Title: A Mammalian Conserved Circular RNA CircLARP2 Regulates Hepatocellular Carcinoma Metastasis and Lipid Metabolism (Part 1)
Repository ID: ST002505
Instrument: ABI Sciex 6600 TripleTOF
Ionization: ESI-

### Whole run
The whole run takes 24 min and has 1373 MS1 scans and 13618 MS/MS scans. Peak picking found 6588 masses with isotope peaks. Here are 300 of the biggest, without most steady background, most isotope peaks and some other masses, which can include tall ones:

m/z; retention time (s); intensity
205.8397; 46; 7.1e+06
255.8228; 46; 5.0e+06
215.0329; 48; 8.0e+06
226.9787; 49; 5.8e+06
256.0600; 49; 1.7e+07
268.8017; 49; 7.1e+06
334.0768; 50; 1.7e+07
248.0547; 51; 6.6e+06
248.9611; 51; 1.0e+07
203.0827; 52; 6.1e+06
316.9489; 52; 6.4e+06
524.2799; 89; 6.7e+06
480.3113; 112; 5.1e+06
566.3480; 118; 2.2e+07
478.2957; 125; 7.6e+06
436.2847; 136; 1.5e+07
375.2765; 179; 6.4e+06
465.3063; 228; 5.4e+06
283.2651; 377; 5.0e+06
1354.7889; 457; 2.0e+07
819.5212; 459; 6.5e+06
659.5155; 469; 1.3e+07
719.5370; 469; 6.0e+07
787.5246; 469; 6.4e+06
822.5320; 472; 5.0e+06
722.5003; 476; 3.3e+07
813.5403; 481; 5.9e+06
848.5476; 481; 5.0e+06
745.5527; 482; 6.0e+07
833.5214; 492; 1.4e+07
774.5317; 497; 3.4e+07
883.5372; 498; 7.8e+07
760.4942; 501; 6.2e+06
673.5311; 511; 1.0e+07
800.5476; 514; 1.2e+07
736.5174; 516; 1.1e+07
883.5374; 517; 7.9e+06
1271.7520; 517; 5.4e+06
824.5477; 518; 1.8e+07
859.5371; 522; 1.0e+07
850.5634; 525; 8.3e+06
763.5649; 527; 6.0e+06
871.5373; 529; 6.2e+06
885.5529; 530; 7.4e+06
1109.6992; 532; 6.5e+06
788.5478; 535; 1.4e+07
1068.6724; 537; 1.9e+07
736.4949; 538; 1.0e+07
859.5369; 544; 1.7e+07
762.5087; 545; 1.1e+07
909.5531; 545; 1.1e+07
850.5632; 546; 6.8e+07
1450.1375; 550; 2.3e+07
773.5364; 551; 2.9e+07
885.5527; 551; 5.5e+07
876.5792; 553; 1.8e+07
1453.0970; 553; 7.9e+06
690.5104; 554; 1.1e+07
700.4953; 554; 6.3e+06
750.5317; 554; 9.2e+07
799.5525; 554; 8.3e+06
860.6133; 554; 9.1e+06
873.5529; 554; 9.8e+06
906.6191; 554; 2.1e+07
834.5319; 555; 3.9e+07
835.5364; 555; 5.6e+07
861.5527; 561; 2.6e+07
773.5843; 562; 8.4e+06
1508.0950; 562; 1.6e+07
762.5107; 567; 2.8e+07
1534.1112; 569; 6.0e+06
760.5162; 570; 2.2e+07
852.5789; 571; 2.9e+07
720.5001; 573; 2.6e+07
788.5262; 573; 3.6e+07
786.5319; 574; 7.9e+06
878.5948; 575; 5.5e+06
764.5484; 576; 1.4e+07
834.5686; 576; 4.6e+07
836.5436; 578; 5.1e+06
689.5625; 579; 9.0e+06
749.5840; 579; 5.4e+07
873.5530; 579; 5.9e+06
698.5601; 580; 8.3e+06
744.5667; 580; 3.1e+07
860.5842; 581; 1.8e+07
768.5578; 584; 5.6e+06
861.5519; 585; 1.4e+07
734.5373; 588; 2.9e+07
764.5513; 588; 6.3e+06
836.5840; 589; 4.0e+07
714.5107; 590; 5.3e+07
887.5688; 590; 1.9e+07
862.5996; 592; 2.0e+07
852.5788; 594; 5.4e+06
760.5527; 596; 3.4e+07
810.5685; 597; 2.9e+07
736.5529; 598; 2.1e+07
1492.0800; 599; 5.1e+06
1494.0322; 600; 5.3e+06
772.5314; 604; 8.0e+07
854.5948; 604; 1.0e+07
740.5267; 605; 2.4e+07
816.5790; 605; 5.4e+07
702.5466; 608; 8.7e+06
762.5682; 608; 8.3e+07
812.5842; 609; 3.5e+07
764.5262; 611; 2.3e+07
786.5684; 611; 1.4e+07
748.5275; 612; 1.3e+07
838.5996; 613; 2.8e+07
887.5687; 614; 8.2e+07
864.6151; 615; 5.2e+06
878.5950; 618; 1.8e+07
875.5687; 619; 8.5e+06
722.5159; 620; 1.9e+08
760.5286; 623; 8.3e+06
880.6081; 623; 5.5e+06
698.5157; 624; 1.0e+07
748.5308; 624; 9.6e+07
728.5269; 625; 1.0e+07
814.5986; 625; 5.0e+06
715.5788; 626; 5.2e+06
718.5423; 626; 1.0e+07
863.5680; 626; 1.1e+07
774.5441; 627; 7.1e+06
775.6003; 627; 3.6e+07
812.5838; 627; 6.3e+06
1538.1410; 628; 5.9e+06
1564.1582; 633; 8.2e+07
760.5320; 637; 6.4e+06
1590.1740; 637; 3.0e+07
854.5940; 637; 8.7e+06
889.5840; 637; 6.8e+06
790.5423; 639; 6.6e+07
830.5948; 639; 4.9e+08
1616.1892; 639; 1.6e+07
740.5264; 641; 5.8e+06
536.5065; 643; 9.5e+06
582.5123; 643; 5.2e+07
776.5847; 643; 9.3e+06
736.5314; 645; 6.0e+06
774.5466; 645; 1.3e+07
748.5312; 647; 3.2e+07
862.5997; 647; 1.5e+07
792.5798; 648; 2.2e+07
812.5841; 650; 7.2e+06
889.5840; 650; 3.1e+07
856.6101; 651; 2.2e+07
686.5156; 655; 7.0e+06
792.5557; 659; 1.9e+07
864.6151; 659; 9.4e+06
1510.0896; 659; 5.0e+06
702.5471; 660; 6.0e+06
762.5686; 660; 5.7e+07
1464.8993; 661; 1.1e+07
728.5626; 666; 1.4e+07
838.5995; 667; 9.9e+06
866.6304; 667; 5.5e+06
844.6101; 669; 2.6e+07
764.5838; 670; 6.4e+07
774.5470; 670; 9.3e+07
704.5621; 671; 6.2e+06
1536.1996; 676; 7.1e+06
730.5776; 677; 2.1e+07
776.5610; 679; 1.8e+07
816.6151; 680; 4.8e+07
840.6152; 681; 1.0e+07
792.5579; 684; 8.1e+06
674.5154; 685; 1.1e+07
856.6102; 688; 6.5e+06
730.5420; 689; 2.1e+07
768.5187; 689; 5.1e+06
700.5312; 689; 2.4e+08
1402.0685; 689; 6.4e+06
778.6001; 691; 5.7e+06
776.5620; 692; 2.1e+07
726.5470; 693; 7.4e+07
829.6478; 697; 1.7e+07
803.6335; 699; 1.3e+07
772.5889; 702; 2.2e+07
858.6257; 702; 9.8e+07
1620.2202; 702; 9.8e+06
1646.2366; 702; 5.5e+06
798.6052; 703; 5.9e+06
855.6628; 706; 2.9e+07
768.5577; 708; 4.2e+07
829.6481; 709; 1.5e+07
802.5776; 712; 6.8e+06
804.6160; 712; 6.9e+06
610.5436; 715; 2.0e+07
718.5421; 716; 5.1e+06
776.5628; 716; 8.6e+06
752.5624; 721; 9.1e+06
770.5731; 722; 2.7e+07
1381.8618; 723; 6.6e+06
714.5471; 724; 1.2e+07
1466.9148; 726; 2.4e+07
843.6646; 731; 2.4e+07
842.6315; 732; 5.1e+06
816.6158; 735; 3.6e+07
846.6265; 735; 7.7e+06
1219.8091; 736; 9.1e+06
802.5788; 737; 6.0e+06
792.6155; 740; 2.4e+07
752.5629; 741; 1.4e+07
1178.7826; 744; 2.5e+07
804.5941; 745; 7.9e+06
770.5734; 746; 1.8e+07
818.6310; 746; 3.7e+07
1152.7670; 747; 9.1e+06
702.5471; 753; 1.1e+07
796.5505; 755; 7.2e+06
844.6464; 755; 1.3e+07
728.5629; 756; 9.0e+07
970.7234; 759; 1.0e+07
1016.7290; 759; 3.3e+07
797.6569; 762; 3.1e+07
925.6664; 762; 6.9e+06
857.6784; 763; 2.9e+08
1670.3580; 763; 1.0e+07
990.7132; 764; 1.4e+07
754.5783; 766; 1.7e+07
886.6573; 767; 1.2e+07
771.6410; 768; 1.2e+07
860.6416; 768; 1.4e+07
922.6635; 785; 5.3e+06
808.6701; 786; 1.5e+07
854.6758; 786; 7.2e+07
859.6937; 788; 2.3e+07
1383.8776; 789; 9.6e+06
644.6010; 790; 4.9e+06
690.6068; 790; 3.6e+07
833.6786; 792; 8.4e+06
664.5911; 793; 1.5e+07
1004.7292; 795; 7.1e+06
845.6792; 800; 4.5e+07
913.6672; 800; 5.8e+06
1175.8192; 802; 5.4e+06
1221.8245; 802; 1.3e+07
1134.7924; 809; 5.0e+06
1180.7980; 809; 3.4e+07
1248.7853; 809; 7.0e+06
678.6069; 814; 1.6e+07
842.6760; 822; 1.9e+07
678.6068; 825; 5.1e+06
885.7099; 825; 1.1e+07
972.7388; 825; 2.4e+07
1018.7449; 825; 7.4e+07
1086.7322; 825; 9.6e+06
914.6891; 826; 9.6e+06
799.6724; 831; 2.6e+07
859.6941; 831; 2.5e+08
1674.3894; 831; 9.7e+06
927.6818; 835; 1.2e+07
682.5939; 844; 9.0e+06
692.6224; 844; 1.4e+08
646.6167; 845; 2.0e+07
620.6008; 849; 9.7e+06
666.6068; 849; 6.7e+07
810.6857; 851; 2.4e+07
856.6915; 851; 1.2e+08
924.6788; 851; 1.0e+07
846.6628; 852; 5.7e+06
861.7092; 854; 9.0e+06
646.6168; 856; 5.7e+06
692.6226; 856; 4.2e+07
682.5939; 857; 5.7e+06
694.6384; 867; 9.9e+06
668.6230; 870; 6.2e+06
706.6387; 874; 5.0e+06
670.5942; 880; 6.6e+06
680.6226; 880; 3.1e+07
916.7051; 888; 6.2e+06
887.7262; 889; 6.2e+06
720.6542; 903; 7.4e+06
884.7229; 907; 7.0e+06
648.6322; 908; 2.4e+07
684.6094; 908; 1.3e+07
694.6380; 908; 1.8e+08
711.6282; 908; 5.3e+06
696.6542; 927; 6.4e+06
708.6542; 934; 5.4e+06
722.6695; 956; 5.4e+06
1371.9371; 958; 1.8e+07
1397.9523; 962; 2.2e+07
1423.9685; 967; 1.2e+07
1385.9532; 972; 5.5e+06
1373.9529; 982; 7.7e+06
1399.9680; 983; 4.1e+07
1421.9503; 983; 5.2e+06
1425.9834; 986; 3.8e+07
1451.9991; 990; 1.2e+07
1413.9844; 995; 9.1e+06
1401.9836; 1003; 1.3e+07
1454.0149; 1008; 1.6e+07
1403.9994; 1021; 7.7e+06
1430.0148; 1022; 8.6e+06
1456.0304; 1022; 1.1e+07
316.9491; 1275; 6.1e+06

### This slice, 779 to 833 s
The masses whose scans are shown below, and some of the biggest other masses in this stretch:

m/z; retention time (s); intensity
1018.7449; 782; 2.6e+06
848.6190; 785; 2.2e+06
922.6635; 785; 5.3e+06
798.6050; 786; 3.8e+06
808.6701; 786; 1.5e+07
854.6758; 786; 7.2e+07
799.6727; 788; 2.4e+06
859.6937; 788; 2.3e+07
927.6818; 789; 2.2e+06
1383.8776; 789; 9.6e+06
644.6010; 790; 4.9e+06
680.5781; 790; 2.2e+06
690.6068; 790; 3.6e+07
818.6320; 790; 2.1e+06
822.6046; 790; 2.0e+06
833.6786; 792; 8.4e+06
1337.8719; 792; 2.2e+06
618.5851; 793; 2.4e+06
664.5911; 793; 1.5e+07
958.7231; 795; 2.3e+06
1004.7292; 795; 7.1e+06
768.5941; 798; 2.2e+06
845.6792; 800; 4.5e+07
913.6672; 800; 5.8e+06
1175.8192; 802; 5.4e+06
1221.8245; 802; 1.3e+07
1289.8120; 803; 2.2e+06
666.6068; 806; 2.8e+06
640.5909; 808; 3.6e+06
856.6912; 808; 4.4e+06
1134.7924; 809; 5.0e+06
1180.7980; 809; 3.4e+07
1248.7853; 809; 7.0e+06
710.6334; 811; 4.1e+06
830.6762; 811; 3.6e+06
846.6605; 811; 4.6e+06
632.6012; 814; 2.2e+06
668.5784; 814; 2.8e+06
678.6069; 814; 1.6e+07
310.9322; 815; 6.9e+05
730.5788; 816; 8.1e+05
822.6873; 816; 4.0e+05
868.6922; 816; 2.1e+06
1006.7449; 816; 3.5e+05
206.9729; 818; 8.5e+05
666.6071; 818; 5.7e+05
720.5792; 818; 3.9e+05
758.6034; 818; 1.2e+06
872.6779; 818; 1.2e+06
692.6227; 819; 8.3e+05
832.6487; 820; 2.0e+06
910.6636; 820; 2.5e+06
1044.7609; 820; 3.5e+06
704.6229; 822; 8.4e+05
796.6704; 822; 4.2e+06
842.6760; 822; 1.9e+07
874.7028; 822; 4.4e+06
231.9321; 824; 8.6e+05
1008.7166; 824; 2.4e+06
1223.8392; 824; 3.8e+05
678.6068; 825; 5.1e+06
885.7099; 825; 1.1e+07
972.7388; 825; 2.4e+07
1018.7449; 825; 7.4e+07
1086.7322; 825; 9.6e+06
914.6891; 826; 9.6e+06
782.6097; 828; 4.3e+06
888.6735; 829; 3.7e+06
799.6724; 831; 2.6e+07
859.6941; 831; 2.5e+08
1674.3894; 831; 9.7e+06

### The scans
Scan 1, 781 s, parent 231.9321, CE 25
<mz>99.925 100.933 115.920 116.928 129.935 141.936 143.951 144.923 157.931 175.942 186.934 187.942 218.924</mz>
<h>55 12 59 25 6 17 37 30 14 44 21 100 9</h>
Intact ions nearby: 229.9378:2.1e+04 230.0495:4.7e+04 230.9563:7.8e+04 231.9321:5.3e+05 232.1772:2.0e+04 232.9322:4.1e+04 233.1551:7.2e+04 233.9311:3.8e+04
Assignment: Likely inorganic or metal-containing ion.

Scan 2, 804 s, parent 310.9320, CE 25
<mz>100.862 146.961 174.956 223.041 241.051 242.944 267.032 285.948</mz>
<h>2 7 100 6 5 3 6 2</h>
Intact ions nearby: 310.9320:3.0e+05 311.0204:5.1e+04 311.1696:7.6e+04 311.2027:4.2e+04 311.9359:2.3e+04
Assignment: Likely inorganic or metal-containing ion.

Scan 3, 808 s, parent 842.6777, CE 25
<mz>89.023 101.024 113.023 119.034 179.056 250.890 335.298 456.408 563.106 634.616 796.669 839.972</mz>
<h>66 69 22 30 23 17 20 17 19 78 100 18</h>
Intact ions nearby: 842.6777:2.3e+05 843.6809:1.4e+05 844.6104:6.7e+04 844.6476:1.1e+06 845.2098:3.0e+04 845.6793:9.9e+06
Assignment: Composition C48H92NO10-; not identified further.

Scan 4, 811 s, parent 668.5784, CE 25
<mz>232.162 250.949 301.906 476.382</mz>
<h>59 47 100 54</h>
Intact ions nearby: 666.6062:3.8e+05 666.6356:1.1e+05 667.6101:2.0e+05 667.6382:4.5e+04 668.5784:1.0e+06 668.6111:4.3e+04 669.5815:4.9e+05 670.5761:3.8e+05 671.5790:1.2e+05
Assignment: Composition C41H79ClNO3-; not identified further. Another ion of the same compound would help confirm this.

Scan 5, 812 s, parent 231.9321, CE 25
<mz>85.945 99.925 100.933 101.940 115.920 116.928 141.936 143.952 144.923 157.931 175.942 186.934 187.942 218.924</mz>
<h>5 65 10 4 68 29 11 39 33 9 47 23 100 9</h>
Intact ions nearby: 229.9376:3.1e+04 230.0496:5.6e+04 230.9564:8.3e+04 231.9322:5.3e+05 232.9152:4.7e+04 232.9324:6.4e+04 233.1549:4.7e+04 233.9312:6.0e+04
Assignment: Likely inorganic or metal-containing ion.

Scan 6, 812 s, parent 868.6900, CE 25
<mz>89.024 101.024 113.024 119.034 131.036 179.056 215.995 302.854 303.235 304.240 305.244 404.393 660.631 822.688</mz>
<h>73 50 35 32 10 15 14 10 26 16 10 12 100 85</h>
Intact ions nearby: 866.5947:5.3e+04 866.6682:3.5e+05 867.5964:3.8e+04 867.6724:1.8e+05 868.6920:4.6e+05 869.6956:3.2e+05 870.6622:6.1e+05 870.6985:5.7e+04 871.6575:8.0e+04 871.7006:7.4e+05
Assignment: Composition C50H94NO10-; not identified further.

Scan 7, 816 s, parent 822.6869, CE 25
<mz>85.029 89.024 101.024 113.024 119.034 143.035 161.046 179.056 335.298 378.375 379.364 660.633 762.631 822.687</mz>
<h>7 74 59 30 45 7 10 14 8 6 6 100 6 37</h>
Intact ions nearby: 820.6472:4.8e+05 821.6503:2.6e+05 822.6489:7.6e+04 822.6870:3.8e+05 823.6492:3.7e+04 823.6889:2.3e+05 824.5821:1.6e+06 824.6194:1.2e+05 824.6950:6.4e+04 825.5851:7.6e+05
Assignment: Lipid HexCer 43:2;O2 (C49H93NO8, [M-H]-); chains and positions are not fixed.
Annotated peaks:
  113.024 = C5H5O3-
  119.034 = C4H7O4-
  143.035 = C6H7O4-
  161.046 = C6H9O5-
  179.056 = C6H11O6-
  378.375 = C25H48NO-
  660.633 = C43H82NO3- (loss of C6H10O5)
  822.687 = precursor

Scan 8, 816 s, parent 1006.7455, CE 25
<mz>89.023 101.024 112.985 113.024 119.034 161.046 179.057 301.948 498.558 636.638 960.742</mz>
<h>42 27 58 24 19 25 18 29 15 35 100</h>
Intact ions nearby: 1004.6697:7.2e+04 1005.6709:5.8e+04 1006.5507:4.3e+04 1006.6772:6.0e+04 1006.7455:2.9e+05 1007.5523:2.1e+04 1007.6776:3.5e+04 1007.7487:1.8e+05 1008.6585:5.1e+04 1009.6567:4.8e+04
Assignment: Composition C54H104NO15-; not identified further.

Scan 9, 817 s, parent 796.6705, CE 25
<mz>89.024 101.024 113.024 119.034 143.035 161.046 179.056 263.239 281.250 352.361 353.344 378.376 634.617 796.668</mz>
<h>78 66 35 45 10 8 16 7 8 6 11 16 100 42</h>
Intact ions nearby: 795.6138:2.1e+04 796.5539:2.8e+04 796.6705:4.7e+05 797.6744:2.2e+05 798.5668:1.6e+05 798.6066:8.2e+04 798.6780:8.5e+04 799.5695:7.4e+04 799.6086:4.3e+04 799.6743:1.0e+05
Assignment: Elutes with scan 3, and the two masses fit one molecule, C47H91NO8, as [M+HCOO]- there and [M-H]- here. Lipid HexCer 41:1;O2 (C47H91NO8, [M-H]-); chains and positions are not fixed.
Annotated peaks:
  119.034 = C4H7O4-
  143.035 = C6H7O4-
  161.046 = C6H9O5-
  179.056 = C6H11O6-
  263.239 = C18H31O-
  281.250 = C18H33O2-
  353.344 = C23H45O2-
  378.376 = C25H48NO-
  634.617 = C41H80NO3- (loss of C6H10O5)
  796.668 = precursor

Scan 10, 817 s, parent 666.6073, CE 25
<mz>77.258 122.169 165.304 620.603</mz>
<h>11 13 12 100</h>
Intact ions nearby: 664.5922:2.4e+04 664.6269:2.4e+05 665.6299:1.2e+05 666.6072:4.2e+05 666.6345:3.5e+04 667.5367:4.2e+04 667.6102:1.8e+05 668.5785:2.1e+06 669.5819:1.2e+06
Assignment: Composition C41H80NO5-; not identified further. A better scan would help confirm this.

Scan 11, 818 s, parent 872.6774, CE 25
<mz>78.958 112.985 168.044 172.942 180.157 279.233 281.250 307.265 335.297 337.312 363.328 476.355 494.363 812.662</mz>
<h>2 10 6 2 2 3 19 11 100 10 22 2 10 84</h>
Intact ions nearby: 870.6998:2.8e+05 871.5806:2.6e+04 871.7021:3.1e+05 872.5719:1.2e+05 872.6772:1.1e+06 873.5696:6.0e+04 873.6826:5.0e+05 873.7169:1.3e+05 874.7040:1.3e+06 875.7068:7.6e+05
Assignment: Composition C49H95NO9P-; not identified further. Class: Glycerophospholipids.
Annotated peaks:
  168.044 = C4H11NO4P-
  281.250 = C18H33O2-
  307.265 = C20H35O2-
  335.297 = C22H39O2-
  337.312 = C22H41O2-
  363.328 = C24H43O2-
  494.363 = C25H53NO6P-

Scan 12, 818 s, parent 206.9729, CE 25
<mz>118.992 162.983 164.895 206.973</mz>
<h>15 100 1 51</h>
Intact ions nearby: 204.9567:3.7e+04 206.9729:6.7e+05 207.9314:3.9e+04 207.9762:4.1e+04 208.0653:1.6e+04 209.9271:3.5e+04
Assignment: Likely inorganic or metal-containing ion.

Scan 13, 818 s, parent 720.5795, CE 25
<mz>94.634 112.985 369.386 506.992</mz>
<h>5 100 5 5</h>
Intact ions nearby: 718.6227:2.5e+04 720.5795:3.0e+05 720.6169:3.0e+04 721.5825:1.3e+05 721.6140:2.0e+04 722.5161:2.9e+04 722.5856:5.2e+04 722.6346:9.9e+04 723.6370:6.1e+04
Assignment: Lipid Cer 39:1;O2 (C39H77NO3, [M+CF3COO]-); chains and positions are not fixed. Another ion of the same compound would help confirm this.
Annotated peaks:
  112.985 = C2F3O2-

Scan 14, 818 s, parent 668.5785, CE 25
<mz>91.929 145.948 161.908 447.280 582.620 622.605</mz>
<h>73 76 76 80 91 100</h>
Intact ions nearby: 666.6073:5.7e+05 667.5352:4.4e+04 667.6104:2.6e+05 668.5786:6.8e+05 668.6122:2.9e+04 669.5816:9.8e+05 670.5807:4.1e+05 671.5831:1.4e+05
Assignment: Likely inorganic or metal-containing ion.

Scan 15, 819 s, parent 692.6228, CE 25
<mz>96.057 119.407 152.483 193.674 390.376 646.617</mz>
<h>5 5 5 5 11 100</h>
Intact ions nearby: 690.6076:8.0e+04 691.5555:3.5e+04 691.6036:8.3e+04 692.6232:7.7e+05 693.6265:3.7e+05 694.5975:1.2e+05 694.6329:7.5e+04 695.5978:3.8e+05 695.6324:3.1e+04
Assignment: Composition C43H82NO5-; not identified further. Class: Sphingolipids.
Annotated peaks:
  390.376 = C26H48NO-
  646.617 = C42H80NO3- (loss of CH2O2)

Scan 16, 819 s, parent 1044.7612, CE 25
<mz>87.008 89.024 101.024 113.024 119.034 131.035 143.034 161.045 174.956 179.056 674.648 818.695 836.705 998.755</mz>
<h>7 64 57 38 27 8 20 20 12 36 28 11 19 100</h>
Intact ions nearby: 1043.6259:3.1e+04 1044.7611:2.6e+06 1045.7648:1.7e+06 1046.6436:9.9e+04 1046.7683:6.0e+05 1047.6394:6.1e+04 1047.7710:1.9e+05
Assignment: Composition C57H106NO15-; not identified further.

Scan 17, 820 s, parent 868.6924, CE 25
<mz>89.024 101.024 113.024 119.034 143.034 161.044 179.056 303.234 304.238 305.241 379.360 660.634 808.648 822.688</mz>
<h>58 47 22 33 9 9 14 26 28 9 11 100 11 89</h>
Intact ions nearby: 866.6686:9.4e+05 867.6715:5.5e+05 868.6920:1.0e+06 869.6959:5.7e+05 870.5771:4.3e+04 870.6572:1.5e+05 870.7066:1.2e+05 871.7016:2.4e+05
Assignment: Elutes with scan 7, and the two masses fit one molecule, C49H93NO8, as [M-H]- there and [M+HCOO]- here. So this ion is probably C50H94NO10-.

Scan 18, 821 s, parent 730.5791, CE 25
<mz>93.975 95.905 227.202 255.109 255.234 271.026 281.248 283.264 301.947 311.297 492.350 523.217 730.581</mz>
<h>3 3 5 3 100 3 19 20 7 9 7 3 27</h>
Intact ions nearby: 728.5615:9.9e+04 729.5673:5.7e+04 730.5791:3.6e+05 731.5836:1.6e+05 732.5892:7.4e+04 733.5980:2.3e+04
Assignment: C41H81NO7P-; most likely C41H82NO7P as [M-H]-. No structure assigned. Class: Glycerophospholipids.
Annotated peaks:
  227.202 = C14H27O2-
  255.234 = C16H31O2-
  283.264 = C18H35O2-
  311.297 = C20H39O2-
  730.581 = precursor

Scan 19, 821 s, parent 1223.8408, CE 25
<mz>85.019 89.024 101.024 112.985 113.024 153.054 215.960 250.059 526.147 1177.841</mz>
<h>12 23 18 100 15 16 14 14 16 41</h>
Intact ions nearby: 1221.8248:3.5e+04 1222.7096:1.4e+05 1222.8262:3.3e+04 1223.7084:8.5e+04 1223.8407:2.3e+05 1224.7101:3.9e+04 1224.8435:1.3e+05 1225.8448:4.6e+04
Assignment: Best ion formula, uncertain: C63H119N2O20-. Some main peaks are unassigned, so the spectrum may be mixed.

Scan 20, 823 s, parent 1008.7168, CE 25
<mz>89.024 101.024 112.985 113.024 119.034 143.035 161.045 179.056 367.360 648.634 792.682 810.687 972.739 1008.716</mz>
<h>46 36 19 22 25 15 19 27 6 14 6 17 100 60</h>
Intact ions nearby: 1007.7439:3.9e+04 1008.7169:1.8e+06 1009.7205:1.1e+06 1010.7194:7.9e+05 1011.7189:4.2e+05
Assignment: C54H103ClNO13-; most likely C54H103NO13 as [M+Cl]-. No structure assigned.
Annotated peaks:
  101.024 = C4H5O3-
  119.034 = C4H7O4-
  143.035 = C6H7O4-
  179.056 = C6H11O6-
  367.360 = C24H47O2-
  792.682 = C53H91ClNO-
  810.687 = C48H92NO8- (loss of C6H11ClO5)
  972.739 = C54H102NO13- (loss of HCl)
  1008.716 = precursor

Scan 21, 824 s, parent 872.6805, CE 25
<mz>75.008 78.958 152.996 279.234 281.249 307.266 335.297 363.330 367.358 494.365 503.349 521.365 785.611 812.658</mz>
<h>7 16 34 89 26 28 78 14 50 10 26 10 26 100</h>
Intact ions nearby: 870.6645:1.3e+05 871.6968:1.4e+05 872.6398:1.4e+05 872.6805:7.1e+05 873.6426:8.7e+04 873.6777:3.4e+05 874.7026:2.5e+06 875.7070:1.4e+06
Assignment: Composition C49H95NO9P-; not identified further. Class: Glycerophospholipids. A better scan would help confirm this.
Annotated peaks:
  75.008 = C2H3O3-
  152.996 = C3H6O5P-
  279.234 = C18H31O2-
  281.249 = C18H33O2-
  307.266 = C20H35O2-
  335.297 = C22H39O2-
  367.358 = C24H47O2-
  812.658 = C47H91NO7P- (loss of C2H4O2)

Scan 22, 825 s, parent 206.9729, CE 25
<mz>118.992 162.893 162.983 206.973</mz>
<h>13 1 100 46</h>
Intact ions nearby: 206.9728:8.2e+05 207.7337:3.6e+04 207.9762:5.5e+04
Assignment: Likely inorganic or metal-containing ion.

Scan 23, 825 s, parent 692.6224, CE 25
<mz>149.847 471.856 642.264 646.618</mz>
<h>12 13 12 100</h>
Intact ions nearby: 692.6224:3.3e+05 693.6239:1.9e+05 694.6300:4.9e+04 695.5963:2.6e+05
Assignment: Composition C43H82NO5-; not identified further. Class: Sphingolipids.
Annotated peaks:
  646.618 = C42H80NO3- (loss of CH2O2)

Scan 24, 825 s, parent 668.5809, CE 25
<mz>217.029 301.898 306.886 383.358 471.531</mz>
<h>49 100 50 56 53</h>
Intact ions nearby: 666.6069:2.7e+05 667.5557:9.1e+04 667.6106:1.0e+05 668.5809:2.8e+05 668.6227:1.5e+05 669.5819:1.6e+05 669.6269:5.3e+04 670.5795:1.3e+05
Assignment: Likely inorganic or metal-containing ion.

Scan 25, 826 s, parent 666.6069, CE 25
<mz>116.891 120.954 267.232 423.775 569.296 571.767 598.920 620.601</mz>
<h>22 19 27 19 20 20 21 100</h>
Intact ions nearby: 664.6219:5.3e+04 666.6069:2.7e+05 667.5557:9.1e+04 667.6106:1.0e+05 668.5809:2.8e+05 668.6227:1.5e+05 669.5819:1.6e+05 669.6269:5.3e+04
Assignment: Best ion formula, uncertain: C41H80NO5-.

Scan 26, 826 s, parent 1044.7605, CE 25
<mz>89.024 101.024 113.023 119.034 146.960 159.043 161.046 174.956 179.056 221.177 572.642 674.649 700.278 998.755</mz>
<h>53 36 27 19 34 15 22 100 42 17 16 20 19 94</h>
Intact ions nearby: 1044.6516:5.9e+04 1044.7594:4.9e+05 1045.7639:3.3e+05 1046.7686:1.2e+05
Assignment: Composition C57H106NO15-; not identified further.

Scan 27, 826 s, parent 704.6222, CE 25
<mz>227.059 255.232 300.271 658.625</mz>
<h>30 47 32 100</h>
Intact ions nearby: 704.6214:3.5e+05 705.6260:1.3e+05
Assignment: Best ion formula, uncertain: C44H82NO5-. A better scan would help confirm this.

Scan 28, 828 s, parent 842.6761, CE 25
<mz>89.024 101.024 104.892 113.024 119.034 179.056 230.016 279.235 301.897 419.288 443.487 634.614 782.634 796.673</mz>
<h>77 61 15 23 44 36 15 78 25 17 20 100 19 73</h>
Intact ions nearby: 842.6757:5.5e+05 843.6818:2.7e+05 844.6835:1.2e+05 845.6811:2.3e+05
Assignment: Elutes with scan 9, and together they fit one molecule, C47H91NO8, as [M-H]- there and [M+HCOO]- here. That would make the ion C48H92NO10-.

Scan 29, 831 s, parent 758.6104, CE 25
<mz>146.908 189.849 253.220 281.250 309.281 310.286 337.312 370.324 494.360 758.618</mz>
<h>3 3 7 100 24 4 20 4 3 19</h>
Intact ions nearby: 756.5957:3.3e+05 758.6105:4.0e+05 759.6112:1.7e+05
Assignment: C43H85NO7P-; most likely C43H86NO7P as [M-H]-. No structure assigned. Class: Glycerophospholipids.
Annotated peaks:
  281.250 = C18H33O2-
  309.281 = C20H37O2-
  337.312 = C22H41O2-
  758.618 = precursor

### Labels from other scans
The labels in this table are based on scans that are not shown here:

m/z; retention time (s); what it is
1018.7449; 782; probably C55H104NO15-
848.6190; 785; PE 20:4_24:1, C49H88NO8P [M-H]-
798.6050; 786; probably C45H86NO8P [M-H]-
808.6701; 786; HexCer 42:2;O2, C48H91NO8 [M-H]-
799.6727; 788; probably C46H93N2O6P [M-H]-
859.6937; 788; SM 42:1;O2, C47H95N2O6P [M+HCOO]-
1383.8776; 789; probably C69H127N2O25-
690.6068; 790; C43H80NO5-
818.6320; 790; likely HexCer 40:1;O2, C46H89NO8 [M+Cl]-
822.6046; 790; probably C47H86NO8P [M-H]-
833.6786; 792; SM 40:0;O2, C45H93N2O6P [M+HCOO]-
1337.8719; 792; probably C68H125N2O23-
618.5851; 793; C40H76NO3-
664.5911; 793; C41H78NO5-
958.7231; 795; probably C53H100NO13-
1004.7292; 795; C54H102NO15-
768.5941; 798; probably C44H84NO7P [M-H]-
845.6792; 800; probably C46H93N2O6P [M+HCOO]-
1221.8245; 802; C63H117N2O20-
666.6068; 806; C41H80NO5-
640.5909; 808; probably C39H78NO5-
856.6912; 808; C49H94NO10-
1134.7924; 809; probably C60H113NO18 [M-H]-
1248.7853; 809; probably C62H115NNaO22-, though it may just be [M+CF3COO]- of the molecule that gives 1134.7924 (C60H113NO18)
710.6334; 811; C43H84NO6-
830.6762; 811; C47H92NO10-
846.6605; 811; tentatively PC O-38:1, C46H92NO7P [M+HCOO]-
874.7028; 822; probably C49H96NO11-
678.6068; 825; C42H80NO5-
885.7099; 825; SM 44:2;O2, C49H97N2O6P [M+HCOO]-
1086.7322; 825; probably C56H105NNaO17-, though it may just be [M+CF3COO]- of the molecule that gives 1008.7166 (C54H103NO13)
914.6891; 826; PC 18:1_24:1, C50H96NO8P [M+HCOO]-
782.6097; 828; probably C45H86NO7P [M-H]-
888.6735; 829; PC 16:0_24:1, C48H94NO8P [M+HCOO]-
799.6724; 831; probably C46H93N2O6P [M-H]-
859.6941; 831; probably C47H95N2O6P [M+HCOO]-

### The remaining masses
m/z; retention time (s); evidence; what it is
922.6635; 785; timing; probably [M+CF3COO]- of the molecule that gives 808.6701 (HexCer 42:2;O2)
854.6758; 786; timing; probably [M+HCOO]- of the molecule that gives 808.6701 (HexCer 42:2;O2)
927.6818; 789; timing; probably [M+HCOO+HCOONa]- of the molecule that gives 859.6937 (SM 42:1;O2)
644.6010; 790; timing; probably [M-H]- of the molecule that gives 690.6068 (C42H79NO3)
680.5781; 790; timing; probably [M+Cl]- of the molecule that gives 690.6068 (C42H79NO3)
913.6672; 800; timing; probably [M+HCOO+HCOONa]- of the molecule that gives 845.6792 (C46H93N2O6P)
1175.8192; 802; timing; probably [M-H]- of the molecule that gives 1221.8245 (C62H116N2O18)
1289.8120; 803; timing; probably [M+HCOO+HCOONa]- of the molecule that gives 1221.8245 (C62H116N2O18)
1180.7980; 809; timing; probably [M+HCOO]- of the molecule that gives 1134.7924 (C60H113NO18)
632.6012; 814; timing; probably [M-H]- of the molecule that gives 668.5784 (C41H79NO3)
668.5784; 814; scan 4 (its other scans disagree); probably C41H79ClNO3-, which with 632.6012 and 678.6069 fits [M+Cl]- of C41H79NO3
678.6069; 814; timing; probably [M+HCOO]- of the molecule that gives 668.5784 (C41H79NO3)
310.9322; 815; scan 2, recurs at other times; probably an inorganic or metal-containing ion (perhaps background, or a peak's tail)
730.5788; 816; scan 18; probably C41H82NO7P [M-H]-
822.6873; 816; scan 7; HexCer 43:2;O2, C49H93NO8 [M-H]-
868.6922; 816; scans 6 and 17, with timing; probably [M+HCOO]- of the molecule that gives 822.6873 (HexCer 43:2;O2)
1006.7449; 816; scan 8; probably C54H104NO15-
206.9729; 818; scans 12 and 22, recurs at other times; probably an inorganic or metal-containing ion (perhaps background, or a peak's tail)
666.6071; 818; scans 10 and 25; probably C41H80NO5-
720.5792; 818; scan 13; likely Cer 39:1;O2, C39H77NO3 [M+CF3COO]-
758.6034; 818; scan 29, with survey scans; probably an isotope peak of 756.5943, and not the ion that its scan alone suggests
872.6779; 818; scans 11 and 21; C49H95NO9P-
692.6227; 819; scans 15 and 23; C43H82NO5-
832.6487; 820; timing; probably [M+Cl]- of the molecule that gives 796.6704 (HexCer 41:1;O2)
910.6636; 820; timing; probably [M+CF3COO]- of the molecule that gives 796.6704 (HexCer 41:1;O2)
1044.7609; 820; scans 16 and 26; probably C57H106NO15-
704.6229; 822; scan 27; tentatively C44H82NO5-
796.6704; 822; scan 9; HexCer 41:1;O2, C47H91NO8 [M-H]-
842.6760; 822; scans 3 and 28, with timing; probably [M+HCOO]- of the molecule that gives 796.6704 (HexCer 41:1;O2)
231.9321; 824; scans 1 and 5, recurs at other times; probably an inorganic or metal-containing ion (perhaps background, or a peak's tail)
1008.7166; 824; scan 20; probably C54H103NO13 [M+Cl]-
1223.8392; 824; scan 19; tentatively C63H119N2O20- (the spectrum may be mixed)
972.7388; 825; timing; probably [M-H]- of the molecule that gives 1008.7166 (C54H103NO13)
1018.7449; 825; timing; probably [M+HCOO]- of the molecule that gives 1008.7166 (C54H103NO13)
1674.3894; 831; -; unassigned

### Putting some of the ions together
- At 786 s, 3 masses probably come from one molecule, HexCer 42:2;O2 (C48H91NO8): 808.6701 [M-H]-, 854.6758 [M+HCOO]- and 922.6635 [M+CF3COO]-.
- At 788 s, 2 masses probably come from one molecule, SM 42:1;O2 (C47H95N2O6P): 859.6937 [M+HCOO]- and 927.6818 [M+HCOO+HCOONa]-.
- At 790 s, 3 masses probably come from one molecule, C42H79NO3: 690.6068 [M+HCOO]-, 644.6010 [M-H]- and 680.5781 [M+Cl]-.
- At 800 s, 2 masses probably come from one molecule, C46H93N2O6P: 845.6792 [M+HCOO]- and 913.6672 [M+HCOO+HCOONa]-.
- At 802 s, 3 masses probably come from one molecule, C62H116N2O18: 1221.8245 [M+HCOO]-, 1175.8192 [M-H]- and 1289.8120 [M+HCOO+HCOONa]-.
- At 809 s, 2 masses probably come from one molecule, C60H113NO18: 1134.7924 [M-H]- and 1180.7980 [M+HCOO]-.
- At 814 s, 3 masses probably come from one molecule, C41H79NO3: 668.5784 [M+Cl]-, 632.6012 [M-H]- and 678.6069 [M+HCOO]-.
- At 816 s, 2 masses probably come from one molecule, HexCer 43:2;O2 (C49H93NO8): 822.6873 [M-H]- and 868.6922 [M+HCOO]-.
- At 822 s, 4 masses probably come from one molecule, HexCer 41:1;O2 (C47H91NO8): 796.6704 [M-H]-, 842.6760 [M+HCOO]-, 832.6487 [M+Cl]- and 910.6636 [M+CF3COO]-.
- At 824 s, 3 masses probably come from one molecule, C54H103NO13: 1008.7166 [M+Cl]-, 972.7388 [M-H]- and 1018.7449 [M+HCOO]-.